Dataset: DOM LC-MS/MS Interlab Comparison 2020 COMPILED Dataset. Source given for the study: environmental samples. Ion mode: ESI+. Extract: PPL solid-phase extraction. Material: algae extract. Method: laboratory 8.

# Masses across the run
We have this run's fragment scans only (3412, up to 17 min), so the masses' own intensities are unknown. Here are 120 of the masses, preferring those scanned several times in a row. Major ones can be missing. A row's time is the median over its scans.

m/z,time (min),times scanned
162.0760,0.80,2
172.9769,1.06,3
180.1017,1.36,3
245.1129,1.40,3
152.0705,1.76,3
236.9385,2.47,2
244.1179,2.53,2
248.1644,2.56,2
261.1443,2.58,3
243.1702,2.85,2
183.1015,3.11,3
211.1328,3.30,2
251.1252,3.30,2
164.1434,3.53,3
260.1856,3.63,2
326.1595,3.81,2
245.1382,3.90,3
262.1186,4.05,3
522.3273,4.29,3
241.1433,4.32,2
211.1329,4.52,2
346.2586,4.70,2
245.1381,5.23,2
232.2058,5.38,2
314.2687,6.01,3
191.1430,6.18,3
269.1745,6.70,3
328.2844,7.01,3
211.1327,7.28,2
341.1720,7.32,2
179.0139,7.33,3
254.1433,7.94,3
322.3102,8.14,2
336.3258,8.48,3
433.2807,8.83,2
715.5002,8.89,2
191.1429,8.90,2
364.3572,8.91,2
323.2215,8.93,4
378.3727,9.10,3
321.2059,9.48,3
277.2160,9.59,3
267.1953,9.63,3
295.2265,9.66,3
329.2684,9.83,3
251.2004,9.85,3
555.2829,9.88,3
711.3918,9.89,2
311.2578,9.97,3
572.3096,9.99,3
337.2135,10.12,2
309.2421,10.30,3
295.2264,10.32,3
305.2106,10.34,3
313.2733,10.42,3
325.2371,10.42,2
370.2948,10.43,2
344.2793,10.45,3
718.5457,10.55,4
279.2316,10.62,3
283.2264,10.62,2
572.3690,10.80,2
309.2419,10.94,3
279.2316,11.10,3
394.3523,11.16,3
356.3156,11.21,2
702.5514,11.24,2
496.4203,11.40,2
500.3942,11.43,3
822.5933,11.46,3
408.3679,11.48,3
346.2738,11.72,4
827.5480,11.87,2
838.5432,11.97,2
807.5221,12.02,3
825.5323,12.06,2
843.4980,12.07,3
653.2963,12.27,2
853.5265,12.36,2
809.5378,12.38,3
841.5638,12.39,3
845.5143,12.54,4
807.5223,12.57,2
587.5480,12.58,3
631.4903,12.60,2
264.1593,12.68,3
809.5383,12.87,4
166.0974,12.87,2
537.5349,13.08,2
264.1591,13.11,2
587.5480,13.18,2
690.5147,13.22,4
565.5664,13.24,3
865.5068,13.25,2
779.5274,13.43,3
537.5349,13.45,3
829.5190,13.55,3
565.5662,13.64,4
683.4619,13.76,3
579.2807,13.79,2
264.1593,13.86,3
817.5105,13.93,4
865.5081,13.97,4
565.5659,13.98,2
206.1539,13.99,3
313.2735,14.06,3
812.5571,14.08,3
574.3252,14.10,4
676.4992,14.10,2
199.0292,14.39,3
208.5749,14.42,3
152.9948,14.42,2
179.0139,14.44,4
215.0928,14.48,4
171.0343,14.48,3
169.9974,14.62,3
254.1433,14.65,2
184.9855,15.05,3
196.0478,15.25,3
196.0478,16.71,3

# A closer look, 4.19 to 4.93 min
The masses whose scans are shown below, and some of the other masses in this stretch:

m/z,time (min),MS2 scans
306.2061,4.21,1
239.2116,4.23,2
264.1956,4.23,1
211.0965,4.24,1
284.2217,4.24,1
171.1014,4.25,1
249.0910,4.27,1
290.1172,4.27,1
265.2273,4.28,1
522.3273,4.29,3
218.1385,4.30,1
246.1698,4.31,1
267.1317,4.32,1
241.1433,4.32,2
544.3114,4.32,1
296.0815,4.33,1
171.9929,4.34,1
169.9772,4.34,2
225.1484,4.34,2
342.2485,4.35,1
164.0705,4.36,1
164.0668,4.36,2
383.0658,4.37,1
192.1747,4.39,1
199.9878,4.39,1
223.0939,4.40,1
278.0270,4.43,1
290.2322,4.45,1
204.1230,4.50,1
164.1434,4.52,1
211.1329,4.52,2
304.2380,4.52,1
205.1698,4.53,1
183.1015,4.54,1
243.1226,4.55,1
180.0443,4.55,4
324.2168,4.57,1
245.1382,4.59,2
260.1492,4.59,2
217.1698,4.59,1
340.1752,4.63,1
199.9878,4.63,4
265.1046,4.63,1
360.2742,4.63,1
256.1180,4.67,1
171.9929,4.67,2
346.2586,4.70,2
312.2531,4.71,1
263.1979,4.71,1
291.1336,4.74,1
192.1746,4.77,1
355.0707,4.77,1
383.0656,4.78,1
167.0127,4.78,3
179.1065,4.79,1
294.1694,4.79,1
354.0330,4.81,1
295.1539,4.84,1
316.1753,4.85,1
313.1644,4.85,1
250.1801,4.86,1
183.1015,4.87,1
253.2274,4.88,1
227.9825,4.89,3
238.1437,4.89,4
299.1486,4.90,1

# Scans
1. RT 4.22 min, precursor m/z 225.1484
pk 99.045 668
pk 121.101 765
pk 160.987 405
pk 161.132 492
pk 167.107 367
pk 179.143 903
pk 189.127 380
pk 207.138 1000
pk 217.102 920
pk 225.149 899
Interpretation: C13H21O3+; most likely C13H20O3 as [M+H]+. No structure assigned.
Assigned peaks:
  99.045 C5H7O2+
  121.101 C9H13+
  161.132 C12H17+ loss of CH2O2 + H2O
  167.107 C10H15O2+ loss of C3H6O
  179.143 C12H19O+ loss of CH2O2
  189.127 C13H17O+ loss of 2 H2O
  207.138 C13H19O2+ loss of H2O
  225.149 C13H21O3+ (precursor)

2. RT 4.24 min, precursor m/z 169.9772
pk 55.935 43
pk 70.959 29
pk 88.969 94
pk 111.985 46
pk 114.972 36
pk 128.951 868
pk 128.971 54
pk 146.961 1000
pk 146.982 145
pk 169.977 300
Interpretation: Likely inorganic or metal-containing ion.

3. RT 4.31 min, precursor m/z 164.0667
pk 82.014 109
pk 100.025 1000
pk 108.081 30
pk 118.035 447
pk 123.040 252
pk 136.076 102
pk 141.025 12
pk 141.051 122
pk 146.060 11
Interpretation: Reads as magnesium adduct ion (MgC6H10N3O+).

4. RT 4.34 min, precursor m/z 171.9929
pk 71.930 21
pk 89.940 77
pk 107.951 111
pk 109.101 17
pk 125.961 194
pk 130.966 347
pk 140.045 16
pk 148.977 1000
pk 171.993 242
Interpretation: Likely inorganic or metal-containing ion.

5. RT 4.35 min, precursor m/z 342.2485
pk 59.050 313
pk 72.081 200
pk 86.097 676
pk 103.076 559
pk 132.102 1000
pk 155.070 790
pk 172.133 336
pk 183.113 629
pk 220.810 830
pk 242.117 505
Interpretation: Ion formula C15H36NO7+; adduct and structure open. Class: Organooxygen compounds. This scan alone may not settle the call.
Assigned peaks:
  59.050 C3H7O+
  103.076 C5H11O2+
  155.070 C8H11O3+
  172.133 C9H18NO2+

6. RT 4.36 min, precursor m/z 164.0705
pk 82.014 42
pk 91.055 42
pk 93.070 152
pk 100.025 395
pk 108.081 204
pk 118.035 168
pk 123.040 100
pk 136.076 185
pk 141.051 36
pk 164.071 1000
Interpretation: Ion formula C9H10NO2+; adduct and structure open. This scan alone may not settle the call.

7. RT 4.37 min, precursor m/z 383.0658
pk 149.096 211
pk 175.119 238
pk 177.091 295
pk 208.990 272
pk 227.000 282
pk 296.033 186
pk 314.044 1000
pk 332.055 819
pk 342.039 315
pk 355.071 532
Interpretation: Mass differences fit CO to 355.071. Fragments with one fitting formula: 149.096 C10H13O+. Formula: undetermined. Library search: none.

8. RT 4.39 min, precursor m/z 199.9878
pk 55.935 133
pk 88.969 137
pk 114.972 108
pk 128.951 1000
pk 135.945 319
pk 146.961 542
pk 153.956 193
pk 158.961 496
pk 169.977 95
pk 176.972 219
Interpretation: Likely inorganic or metal-containing ion.

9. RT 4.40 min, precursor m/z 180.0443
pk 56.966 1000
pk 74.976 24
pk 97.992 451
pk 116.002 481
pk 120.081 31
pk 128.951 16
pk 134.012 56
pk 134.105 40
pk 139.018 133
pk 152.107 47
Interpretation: Reads as calcium adduct ion (CaC6H10N3O+).

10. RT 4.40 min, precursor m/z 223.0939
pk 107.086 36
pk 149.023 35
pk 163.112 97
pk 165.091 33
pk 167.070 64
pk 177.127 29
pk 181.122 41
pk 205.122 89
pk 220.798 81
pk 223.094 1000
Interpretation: Ion formula C10H16NaO4+; adduct and structure open. This scan alone may not settle the call.

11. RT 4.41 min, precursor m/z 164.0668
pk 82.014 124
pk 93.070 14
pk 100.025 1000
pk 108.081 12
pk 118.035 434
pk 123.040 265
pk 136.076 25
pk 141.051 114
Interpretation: Reads as magnesium adduct ion (MgC6H10N3O+).

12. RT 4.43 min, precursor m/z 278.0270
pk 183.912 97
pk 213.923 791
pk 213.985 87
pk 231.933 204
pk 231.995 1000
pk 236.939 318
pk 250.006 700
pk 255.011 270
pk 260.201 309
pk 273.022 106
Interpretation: Likely metal adduct ion.

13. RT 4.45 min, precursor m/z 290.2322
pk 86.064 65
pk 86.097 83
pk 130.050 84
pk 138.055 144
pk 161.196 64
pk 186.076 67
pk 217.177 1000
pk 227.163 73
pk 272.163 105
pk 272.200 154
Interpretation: Best ion formula, uncertain: C15H32NO4+. This scan alone may not settle the call.

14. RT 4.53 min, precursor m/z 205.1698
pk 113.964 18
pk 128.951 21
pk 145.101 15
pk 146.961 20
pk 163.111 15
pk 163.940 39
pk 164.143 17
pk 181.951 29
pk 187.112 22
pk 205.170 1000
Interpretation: Best ion formula, uncertain: C13H21N2+. This ion alone may not settle the call.

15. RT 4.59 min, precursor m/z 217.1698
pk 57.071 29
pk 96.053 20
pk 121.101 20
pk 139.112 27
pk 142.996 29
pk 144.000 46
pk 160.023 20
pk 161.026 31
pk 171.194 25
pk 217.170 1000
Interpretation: Fragments with one fitting formula: 121.101 C9H13+. Formula: undetermined. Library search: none.

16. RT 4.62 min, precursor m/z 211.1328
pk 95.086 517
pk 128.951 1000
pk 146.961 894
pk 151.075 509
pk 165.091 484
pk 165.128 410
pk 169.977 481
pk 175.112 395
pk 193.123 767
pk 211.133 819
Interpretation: C12H19O3+; most likely C12H18O3 as [M+H]+. No structure assigned.
Chance of each structure for C12H18O3 [M+H]+:
  Jasmonic acid, CCC=CCC1C(=O)CCC1CC(=O)O: 17%
  other: 83%
Assigned peaks:
  95.086 C7H11+
  151.075 C9H11O2+ loss of C3H8O
  165.091 C10H13O2+ loss of C2H6O
  165.128 C11H17O+ loss of CH2O2
  175.112 C12H15O+ loss of 2 H2O
  193.123 C12H17O2+ loss of H2O
  211.133 C12H19O3+ (precursor)

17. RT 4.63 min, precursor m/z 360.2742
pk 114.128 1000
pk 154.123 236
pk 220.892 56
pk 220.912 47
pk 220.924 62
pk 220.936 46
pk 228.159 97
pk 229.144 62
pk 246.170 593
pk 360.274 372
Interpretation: C19H38NO5+; most likely C19H37NO5 as [M+H]+. No structure assigned.
Assigned peaks:
  114.128 C7H16N+
  154.123 C9H16NO+
  228.159 C12H22NO3+
  229.144 C12H21O4+
  246.170 C12H24NO4+
  360.274 C19H38NO5+ (precursor)

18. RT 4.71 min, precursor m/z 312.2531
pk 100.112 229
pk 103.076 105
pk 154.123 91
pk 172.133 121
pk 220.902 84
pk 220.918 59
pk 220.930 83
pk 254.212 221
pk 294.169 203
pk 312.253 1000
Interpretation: Best ion formula, uncertain: C18H34NO3+.
Assigned peaks:
  100.112 C6H14N+
  103.076 C5H11O2+
  154.123 C9H16NO+
  172.133 C9H18NO2+
  254.212 C15H28NO2+ loss of C3H6O
  312.253 C18H34NO3+ (precursor)

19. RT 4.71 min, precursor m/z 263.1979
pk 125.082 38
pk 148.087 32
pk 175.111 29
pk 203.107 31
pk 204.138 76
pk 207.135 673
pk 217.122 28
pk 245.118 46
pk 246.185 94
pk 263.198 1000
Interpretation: Mass differences fit C4H8 to 207.135. Fragments with one fitting formula: 125.082 C5H9N4+. Formula: undetermined. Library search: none.

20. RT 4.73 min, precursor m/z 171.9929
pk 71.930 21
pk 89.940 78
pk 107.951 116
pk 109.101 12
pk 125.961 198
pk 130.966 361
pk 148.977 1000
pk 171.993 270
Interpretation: Likely inorganic or metal-containing ion.

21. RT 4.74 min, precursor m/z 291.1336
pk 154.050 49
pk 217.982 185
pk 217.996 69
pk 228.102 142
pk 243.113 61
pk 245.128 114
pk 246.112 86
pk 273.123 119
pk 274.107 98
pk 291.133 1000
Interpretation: C15H19N2O4+; most likely C15H18N2O4 as [M+H]+. No structure assigned.
Assigned peaks:
  154.050 C7H8NO3+
  228.102 C14H14NO2+ loss of CH5NO2
  243.113 C14H15N2O2+ loss of CH4O2
  245.128 C14H17N2O2+ loss of CH2O2
  246.112 C14H16NO3+ loss of CH3NO
  273.123 C15H17N2O3+ loss of H2O
  274.107 C15H16NO4+ loss of NH3
  291.133 C15H19N2O4+ (precursor)

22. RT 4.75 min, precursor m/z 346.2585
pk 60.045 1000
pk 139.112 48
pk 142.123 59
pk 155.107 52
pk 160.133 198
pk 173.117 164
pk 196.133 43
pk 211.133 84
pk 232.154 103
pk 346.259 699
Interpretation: Fragments with one fitting formula: 173.117 C9H17O3+, 160.133 C8H18NO2+, 155.107 C9H15O2+, 142.123 C8H16NO+. Formula: undetermined. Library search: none.

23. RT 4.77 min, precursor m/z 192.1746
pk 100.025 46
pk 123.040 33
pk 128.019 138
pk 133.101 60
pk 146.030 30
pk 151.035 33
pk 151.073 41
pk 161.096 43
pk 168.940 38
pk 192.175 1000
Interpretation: Mass differences fit C3H9N to 133.101. Fragments with one fitting formula: 133.101 C10H13+. Formula: undetermined. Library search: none.

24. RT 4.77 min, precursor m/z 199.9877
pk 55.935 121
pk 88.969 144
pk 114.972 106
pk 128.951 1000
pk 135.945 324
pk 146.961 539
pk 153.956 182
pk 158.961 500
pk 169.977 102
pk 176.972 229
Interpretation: Likely inorganic or metal-containing ion.

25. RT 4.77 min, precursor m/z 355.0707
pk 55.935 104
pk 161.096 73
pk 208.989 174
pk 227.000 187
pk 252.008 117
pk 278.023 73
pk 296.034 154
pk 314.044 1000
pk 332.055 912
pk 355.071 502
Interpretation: Reads as iron adduct ion (FeC14H21NO6+).

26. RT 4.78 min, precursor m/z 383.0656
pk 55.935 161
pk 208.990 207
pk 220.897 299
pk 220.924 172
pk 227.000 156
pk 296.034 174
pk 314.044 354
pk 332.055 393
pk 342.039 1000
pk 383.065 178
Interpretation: Candidate ion formulas, none certain: C14H15N4O7S+ 0.11. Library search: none.

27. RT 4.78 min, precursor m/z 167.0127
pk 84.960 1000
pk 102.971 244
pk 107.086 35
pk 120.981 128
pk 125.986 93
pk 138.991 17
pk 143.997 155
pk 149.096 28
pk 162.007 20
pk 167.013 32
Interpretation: Likely inorganic or metal-containing ion.

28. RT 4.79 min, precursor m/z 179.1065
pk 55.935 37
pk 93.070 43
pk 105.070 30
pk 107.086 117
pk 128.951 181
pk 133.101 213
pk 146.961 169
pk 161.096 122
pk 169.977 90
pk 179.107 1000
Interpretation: C11H15O2+; most likely C11H14O2 as [M+H]+. No structure assigned.
Assigned peaks:
  93.070 C7H9+ loss of C4H6O2
  105.070 C8H9+ loss of C3H6O2
  107.086 C8H11+ loss of C3H4O2
  133.101 C10H13+ loss of CH2O2
  161.096 C11H13O+ loss of H2O
  179.107 C11H15O2+ (precursor)

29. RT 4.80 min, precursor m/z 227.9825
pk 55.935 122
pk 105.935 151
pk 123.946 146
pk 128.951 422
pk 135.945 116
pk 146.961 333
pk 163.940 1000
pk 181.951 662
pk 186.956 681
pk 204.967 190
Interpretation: Likely inorganic or metal-containing ion.

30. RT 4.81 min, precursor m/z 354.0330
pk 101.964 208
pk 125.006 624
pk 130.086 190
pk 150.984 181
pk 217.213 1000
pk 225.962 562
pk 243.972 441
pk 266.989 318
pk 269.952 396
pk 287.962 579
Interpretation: Likely inorganic or metal-containing ion.

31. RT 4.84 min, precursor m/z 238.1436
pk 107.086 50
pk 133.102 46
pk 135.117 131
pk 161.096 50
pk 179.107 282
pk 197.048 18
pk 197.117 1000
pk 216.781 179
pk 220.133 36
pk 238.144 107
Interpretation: Ion formula C13H20NO3+; adduct and structure open.
Assigned peaks:
  107.086 C8H11+
  133.102 C10H13+
  135.117 C10H15+
  161.096 C11H13O+ loss of C2H7NO2
  179.107 C11H15O2+ loss of C2H5NO
  197.117 C11H17O3+ loss of C2H3N
  238.144 C13H20NO3+ (precursor)

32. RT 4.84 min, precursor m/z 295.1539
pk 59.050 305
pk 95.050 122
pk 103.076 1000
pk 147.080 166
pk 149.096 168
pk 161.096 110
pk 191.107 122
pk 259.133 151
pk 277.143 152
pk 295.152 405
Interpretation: C16H23O5+; most likely C16H22O5 as [M+H]+. No structure assigned.
Assigned peaks:
  59.050 C3H7O+
  95.050 C6H7O+
  103.076 C5H11O2+
  147.080 C10H11O+
  149.096 C10H13O+
  161.096 C11H13O+
  191.107 C12H15O2+
  259.133 C16H19O3+ loss of 2 H2O
  277.143 C16H21O4+ loss of H2O
  295.152 C16H23O5+ (precursor)

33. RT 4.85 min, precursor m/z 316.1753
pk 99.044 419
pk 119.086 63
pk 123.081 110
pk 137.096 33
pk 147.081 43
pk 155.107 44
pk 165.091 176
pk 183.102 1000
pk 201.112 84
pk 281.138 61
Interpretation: Ion formula C15H26NO6+; adduct and structure open.
Assigned peaks:
  99.044 C5H7O2+
  119.086 C9H11+
  123.081 C8H11O+
  147.081 C10H11O+
  155.107 C9H15O2+
  165.091 C10H13O2+
  183.102 C10H15O3+
  201.112 C10H17O4+
  281.138 C15H21O5+ loss of H2O + NH3

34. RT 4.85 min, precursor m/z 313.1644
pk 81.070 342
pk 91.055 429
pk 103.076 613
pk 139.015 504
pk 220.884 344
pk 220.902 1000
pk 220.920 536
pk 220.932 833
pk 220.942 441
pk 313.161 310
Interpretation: Ion formula C16H25O6+; adduct and structure open. This ion alone may not settle the call.

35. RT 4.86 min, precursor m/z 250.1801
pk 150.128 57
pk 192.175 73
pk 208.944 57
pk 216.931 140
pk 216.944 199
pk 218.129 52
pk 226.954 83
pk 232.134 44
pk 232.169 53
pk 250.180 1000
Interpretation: Ion formula C15H24NO2+; adduct and structure open. This scan alone may not settle the call.

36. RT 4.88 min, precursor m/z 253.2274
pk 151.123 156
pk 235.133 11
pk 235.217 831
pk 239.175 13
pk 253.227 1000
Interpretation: C15H29N2O+; most likely C15H28N2O as [M+H]+. No structure assigned.
Assigned peaks:
  151.123 C9H15N2+
  235.217 C15H27N2+ loss of H2O
  253.227 C15H29N2O+ (precursor)

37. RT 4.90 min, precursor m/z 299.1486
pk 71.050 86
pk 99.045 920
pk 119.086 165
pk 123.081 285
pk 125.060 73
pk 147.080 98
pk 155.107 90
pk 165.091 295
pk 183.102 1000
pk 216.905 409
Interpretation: C15H23O6+; most likely C15H22O6 as [M+H]+. No structure assigned.
Assigned peaks:
  71.050 C4H7O+
  99.045 C5H7O2+
  119.086 C9H11+
  123.081 C8H11O+
  125.060 C7H9O2+
  147.080 C10H11O+
  155.107 C9H15O2+
  165.091 C10H13O2+
  183.102 C10H15O3+

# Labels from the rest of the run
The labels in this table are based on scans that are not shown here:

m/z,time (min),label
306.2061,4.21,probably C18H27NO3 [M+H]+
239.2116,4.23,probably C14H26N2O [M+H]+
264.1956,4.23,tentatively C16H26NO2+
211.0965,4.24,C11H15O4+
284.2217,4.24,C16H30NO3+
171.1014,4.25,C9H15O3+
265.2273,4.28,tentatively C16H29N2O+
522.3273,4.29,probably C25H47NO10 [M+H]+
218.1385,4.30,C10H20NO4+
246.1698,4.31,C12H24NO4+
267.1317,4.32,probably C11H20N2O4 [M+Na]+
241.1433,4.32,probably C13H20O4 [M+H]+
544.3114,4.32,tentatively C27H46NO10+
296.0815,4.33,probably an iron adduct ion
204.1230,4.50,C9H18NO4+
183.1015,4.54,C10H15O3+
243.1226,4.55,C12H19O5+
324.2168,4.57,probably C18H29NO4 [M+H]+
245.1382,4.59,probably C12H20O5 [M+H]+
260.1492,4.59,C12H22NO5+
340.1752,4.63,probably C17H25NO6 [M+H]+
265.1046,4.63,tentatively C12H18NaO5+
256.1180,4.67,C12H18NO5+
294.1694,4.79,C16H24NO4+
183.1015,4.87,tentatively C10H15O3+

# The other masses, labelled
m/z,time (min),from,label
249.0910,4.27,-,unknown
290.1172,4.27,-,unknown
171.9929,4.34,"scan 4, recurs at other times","probably an inorganic or metal-containing ion (perhaps background, or a peak's tail)"
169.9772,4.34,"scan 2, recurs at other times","probably an inorganic or metal-containing ion (perhaps background, or a peak's tail)"
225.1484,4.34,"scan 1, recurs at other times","probably C13H20O3 [M+H]+ (perhaps background, or a peak's tail)"
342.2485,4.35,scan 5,probably C15H36NO7+
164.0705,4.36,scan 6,probably C9H10NO2+
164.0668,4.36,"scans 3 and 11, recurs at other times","probably a magnesium adduct ion (perhaps background, or a peak's tail)"
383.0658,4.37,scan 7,unknown
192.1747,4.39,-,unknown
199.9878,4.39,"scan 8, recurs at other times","probably an inorganic or metal-containing ion (perhaps background, or a peak's tail)"
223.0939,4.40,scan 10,probably C10H16NaO4+
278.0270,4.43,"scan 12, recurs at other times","probably a metal adduct ion (perhaps background, or a peak's tail)"
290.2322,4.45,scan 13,tentatively C15H32NO4+
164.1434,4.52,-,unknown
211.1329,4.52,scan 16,probably C12H18O3 [M+H]+
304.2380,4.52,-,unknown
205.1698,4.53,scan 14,tentatively C13H21N2+
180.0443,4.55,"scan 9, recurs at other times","probably a calcium adduct ion (perhaps background, or a peak's tail)"
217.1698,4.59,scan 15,unknown
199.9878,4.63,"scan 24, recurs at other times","probably an inorganic or metal-containing ion (perhaps background, or a peak's tail)"
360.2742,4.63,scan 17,probably C19H37NO5 [M+H]+
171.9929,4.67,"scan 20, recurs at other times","probably an inorganic or metal-containing ion (perhaps background, or a peak's tail)"
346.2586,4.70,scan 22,unknown
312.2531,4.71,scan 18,tentatively C18H34NO3+
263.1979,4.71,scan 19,unknown
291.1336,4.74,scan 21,probably C15H18N2O4 [M+H]+
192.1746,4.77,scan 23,unknown
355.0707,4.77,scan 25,probably an iron adduct ion
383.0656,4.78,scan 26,unknown
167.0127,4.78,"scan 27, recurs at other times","probably an inorganic or metal-containing ion (perhaps background, or a peak's tail)"
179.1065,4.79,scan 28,probably C11H14O2 [M+H]+
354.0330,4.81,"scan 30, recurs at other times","probably an inorganic or metal-containing ion (perhaps background, or a peak's tail)"
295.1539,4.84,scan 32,probably C16H22O5 [M+H]+
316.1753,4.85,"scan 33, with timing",probably [M+NH4]+ of the molecule that gives 299.1486 (C15H22O6)
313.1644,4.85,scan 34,probably C16H25O6+
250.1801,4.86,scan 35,probably C15H24NO2+
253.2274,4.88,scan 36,probably C15H28N2O [M+H]+
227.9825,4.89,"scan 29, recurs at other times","probably an inorganic or metal-containing ion (perhaps background, or a peak's tail)"
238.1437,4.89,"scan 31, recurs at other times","C13H20NO3+ (perhaps background, or a peak's tail)"
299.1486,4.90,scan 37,probably C15H22O6 [M+H]+

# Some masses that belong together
- At 4.90 min, 2 masses probably come from one molecule, C15H22O6: 299.1486 [M+H]+ and 316.1753 [M+NH4]+.